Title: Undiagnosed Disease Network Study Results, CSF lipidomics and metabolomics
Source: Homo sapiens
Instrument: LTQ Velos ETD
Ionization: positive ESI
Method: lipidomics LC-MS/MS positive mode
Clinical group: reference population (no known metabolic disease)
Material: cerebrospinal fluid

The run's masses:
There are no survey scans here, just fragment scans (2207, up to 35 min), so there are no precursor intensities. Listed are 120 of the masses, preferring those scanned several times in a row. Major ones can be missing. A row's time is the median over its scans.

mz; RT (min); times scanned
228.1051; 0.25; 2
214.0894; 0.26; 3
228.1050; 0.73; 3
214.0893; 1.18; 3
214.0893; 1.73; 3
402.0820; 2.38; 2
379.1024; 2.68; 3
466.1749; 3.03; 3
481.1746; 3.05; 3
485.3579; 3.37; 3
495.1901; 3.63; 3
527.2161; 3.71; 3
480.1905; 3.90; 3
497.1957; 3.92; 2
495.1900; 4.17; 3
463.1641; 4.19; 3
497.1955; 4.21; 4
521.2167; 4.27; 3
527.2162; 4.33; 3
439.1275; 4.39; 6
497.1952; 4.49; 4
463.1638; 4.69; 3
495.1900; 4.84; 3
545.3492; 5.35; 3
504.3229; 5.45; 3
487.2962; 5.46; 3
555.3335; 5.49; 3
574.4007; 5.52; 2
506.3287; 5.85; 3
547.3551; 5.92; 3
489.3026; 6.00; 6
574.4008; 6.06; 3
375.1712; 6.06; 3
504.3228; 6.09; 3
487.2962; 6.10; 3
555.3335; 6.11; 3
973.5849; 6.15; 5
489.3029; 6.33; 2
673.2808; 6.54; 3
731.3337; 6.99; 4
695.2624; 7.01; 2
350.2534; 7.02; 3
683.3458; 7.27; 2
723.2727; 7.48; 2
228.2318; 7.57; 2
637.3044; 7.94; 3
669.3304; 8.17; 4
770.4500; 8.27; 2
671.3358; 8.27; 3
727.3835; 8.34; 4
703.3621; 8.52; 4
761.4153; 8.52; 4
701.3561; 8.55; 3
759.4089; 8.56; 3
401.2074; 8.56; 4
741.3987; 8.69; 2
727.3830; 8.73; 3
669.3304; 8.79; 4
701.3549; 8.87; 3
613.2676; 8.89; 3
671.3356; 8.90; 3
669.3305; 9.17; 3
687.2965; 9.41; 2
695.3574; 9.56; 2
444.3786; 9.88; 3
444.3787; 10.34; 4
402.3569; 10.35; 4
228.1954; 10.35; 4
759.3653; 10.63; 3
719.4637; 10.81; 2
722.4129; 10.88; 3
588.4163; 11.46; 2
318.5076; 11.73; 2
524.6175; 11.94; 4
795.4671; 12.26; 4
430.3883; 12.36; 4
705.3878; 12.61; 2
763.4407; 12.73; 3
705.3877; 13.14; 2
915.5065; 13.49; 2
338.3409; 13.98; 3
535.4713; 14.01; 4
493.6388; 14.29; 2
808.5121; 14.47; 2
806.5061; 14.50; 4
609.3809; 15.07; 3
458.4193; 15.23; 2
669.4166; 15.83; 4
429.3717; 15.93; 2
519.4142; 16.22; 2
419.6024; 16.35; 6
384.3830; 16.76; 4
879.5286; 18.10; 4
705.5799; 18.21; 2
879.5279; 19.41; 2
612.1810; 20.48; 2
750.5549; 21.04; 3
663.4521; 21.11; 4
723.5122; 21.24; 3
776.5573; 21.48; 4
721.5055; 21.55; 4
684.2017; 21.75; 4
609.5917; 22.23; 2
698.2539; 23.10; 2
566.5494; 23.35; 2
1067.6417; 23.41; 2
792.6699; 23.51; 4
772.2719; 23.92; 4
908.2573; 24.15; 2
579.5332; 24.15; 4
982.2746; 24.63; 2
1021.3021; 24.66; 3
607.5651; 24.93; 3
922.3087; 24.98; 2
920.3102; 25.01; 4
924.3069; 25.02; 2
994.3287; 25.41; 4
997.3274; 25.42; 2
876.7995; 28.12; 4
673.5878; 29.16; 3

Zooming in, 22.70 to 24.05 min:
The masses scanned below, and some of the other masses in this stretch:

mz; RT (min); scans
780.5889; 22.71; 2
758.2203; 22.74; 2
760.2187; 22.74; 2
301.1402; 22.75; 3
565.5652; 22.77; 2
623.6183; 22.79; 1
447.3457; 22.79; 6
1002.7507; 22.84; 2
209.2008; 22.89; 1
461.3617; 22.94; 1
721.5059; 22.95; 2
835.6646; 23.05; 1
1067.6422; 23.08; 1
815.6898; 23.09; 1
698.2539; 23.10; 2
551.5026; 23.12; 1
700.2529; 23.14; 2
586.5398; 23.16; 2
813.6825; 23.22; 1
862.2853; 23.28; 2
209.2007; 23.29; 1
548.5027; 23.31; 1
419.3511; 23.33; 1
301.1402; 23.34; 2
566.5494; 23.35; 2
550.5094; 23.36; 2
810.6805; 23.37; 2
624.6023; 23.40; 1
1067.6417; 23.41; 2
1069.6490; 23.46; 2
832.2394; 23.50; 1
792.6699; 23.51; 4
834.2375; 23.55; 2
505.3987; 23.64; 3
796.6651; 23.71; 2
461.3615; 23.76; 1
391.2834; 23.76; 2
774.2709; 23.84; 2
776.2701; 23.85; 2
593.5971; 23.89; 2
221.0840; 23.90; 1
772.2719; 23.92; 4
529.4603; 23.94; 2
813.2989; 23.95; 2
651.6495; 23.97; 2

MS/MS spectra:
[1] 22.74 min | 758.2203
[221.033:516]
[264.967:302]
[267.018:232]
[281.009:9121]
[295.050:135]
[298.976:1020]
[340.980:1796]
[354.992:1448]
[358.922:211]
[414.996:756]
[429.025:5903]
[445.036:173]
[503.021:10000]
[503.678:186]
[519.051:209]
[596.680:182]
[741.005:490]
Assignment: Reads as siloxane background ion. A better scan would help confirm this. (p = 0.93)

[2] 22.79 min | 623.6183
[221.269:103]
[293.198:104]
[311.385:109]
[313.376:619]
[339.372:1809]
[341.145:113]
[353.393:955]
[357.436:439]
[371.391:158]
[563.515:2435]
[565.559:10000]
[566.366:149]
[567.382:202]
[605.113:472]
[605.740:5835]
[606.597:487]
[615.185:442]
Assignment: Reads as inorganic or metal-containing ion. A better scan would help confirm this. (p = 0.78)

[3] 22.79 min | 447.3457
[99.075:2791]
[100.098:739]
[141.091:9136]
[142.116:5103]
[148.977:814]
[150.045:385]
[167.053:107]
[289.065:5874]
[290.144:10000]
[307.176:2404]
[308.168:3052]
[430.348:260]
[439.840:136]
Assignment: Ion formula C28H47O4+; adduct and structure open. Much of the strong signal is not assigned to this ion.

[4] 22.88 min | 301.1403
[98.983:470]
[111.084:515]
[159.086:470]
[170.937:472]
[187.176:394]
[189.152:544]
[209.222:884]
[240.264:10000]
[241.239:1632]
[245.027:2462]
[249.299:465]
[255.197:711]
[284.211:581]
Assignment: Ion formula C16H22NaO4+; adduct and structure open. Another ion of the same compound would help confirm this.

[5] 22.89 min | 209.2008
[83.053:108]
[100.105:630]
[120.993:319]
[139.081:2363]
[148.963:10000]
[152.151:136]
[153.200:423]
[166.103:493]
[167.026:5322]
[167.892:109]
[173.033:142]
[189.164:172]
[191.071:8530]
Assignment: Ion formula C13H25N2+; adduct and structure open. A better scan would help confirm this. Much of the strong signal is not assigned to this ion.

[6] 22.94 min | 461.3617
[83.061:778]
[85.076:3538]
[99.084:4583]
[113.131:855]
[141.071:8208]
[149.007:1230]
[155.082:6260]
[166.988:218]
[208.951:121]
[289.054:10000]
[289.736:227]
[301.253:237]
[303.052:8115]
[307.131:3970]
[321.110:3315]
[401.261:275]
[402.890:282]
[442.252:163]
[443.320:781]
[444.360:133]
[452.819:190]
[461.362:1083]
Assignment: Ion formula C29H49O4+; adduct and structure open. A better scan would help confirm this. Much of the strong signal is not assigned to this ion.

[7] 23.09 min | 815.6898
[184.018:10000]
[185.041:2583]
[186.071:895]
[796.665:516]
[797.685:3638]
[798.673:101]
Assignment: Tentative composition C47H94N2O6P+. What was isolated is the M+2 isotope of that ion.

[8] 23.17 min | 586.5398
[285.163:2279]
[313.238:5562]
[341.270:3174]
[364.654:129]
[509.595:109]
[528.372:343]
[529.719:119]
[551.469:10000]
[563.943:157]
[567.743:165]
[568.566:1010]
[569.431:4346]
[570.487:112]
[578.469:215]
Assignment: Ion formula C35H72NO5+; adduct and structure open. A better scan would help confirm this. Much of the strong signal is not assigned to this ion.

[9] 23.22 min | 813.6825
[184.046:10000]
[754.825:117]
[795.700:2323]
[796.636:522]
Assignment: Tentative composition C47H94N2O6P+. Much of the strong signal is not assigned to this ion.

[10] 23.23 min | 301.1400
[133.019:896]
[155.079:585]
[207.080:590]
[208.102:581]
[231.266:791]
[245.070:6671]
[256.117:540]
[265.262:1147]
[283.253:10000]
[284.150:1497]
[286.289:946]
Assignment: Ion formula C16H22NaO4+; adduct and structure open. Another ion of the same compound would help confirm this.

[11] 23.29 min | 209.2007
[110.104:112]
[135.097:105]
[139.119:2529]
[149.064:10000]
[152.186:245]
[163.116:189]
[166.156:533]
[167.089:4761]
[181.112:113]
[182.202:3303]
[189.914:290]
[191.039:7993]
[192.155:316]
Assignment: Ion formula C13H25N2+; adduct and structure open. A better scan would help confirm this. Much of the strong signal is not assigned to this ion.

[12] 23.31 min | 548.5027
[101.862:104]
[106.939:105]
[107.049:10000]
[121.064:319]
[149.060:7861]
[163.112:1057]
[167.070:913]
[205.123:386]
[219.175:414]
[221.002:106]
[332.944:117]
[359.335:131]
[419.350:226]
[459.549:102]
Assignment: [M+NH4]+ of C35H62O3; probably Irganox 1076, CCCCCCCCCCCCCCCCCCOC(=O)CCc1cc(C(C)(C)C)c(O)c(C(C)(C)C)c1 or a near isomer. (p = 0.82) Likely class: Fatty Acyls.

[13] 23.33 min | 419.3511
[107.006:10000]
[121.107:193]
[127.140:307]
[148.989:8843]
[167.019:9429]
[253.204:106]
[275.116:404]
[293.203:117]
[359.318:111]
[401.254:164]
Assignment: Tentative composition C27H47O3+. A better scan would help confirm this. Much of the strong signal is not assigned to this ion.

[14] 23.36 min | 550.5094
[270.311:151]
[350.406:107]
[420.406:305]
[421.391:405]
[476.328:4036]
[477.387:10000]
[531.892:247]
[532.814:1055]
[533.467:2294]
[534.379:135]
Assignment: Tentative composition C35H66NO3+. What was isolated is the M+2 isotope of that ion.

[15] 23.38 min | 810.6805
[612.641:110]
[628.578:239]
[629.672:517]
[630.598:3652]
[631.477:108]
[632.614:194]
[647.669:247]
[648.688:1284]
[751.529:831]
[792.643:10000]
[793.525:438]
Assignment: Tentative composition C48H92NO8+. A better scan would help confirm this.

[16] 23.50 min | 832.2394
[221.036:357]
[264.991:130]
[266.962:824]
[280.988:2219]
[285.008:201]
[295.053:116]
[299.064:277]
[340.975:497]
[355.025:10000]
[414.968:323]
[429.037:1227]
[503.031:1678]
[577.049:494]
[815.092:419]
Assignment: Reads as siloxane background ion. A better scan would help confirm this. (p = 0.93)

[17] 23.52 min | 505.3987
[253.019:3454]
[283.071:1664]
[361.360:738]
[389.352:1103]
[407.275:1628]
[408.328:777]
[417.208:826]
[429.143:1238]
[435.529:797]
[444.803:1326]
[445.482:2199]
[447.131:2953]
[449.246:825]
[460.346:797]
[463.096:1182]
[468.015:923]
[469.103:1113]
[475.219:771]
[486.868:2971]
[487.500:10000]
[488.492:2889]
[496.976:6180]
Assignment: Tentative composition C30H53N2O4+. A better scan would help confirm this. Much of the strong signal is not assigned to this ion.

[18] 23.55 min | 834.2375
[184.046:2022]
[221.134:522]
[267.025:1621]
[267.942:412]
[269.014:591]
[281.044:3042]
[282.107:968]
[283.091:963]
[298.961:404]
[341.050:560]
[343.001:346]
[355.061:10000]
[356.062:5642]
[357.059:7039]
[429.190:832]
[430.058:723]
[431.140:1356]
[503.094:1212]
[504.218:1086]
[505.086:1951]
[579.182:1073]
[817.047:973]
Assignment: Reads as siloxane background ion. A better scan would help confirm this. (p = 0.93)

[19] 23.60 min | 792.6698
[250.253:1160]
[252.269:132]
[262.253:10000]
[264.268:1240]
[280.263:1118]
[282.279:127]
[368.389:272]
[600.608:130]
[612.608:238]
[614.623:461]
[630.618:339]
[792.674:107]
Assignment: Tentatively the lipid HexCer 42:2;O2 (C48H91NO8, [M+H-H2O]+). (p = 0.61)

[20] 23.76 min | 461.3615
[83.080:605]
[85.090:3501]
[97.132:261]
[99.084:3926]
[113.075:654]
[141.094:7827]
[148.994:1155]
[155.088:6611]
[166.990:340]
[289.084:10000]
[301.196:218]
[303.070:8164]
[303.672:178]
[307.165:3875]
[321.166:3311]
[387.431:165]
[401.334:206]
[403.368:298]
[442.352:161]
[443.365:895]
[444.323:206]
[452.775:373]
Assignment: Ion formula C29H49O4+; adduct and structure open. A better scan would help confirm this. Much of the strong signal is not assigned to this ion.

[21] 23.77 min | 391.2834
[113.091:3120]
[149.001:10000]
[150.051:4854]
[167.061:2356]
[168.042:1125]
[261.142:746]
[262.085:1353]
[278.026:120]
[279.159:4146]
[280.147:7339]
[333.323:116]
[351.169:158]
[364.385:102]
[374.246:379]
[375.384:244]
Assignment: Tentative composition C24H39O4+. Much of the strong signal is not assigned to this ion.

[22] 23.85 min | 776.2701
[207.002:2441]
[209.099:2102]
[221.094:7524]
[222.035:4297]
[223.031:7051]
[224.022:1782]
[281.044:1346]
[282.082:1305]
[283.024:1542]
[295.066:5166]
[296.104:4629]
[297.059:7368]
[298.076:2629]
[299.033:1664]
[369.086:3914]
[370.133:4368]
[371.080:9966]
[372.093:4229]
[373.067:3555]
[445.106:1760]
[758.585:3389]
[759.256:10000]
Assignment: Reads as siloxane background ion. A better scan would help confirm this. (p = 0.93)

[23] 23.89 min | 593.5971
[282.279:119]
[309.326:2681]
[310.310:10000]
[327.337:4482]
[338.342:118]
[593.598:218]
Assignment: [M+H]+ of C38H76N2O2; probably CCCCCCCCCCCCCCCCCC(=O)NCCNC(=O)CCCCCCCCCCCCCCCCC or a near isomer. (p = 0.75) Likely class: Fatty Acyls.

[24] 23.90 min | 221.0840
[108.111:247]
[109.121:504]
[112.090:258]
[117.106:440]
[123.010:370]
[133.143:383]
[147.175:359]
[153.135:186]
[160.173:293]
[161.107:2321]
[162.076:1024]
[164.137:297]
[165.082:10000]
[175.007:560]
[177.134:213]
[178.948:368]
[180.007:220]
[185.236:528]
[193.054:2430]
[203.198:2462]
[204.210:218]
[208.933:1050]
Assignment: Precursor loses C2H4 to 193.054. Low-mass fragments fit 161.107 C10H13N2+. No confident formula. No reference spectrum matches.

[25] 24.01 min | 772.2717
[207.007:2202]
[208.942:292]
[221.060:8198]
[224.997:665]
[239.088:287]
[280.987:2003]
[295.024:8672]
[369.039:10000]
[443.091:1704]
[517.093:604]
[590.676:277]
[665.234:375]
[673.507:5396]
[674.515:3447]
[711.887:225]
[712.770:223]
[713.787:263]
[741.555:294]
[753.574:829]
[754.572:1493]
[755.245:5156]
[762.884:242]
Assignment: Reads as siloxane background ion. A better scan would help confirm this. (p = 0.93)

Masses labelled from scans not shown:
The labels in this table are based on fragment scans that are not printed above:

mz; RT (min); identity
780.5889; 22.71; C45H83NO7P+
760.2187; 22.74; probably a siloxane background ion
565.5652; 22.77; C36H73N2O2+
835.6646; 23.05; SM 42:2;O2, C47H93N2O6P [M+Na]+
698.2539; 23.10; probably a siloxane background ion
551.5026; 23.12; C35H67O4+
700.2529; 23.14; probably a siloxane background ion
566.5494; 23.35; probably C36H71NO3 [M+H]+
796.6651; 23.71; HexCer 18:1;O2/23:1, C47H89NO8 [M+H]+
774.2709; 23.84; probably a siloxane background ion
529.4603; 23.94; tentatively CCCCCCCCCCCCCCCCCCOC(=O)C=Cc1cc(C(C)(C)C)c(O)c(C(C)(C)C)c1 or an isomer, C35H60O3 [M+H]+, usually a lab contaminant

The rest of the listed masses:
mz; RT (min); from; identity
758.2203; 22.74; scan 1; probably a siloxane background ion
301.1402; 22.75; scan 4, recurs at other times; probably C16H22NaO4+ (perhaps background, or a peak's tail)
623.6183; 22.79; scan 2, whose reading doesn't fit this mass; not assigned
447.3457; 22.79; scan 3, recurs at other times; probably C28H47O4+ (the spectrum may be mixed) (perhaps background, or a peak's tail)
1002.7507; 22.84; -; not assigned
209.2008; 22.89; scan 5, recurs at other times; probably C13H25N2+ (the spectrum may be mixed) (perhaps background, or a peak's tail)
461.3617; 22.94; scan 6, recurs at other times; probably C29H49O4+ (the spectrum may be mixed) (perhaps background, or a peak's tail)
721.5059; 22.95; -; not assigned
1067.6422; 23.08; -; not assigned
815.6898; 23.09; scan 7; perhaps an isotope peak of C47H94N2O6P+
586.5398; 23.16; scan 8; probably C35H72NO5+ (the spectrum may be mixed)
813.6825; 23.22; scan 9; tentatively C47H94N2O6P+ (the spectrum may be mixed)
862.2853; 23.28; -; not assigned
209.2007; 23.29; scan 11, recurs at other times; probably C13H25N2+ (the spectrum may be mixed) (perhaps background, or a peak's tail)
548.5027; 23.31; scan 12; likely Irganox 1076 or an isomer, C35H62O3 [M+NH4]+, usually a lab contaminant
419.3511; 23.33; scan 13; tentatively C27H47O3+ (the spectrum may be mixed)
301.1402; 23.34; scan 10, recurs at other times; probably C16H22NaO4+ (perhaps background, or a peak's tail)
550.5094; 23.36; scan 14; perhaps an isotope peak of C35H66NO3+
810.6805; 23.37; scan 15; tentatively C48H92NO8+
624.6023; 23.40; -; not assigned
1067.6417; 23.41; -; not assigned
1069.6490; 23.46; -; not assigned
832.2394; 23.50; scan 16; probably a siloxane background ion
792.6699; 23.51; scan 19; tentatively HexCer 42:2;O2, C48H91NO8 [M+H-H2O]+
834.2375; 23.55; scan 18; probably a siloxane background ion
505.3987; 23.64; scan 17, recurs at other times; tentatively C30H53N2O4+ (the spectrum may be mixed) (perhaps background, or a peak's tail)
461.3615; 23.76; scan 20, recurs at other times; probably C29H49O4+ (the spectrum may be mixed) (perhaps background, or a peak's tail)
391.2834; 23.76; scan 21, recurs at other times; tentatively C24H39O4+ (the spectrum may be mixed) (perhaps background, or a peak's tail)
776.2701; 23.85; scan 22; probably a siloxane background ion
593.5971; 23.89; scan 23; likely CCCCCCCCCCCCCCCCCC(=O)NCCNC(=O)CCCCCCCCCCCCCCCCC or an isomer, C38H76N2O2 [M+H]+, usually a lab contaminant
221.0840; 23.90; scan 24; not assigned
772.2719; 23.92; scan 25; probably a siloxane background ion
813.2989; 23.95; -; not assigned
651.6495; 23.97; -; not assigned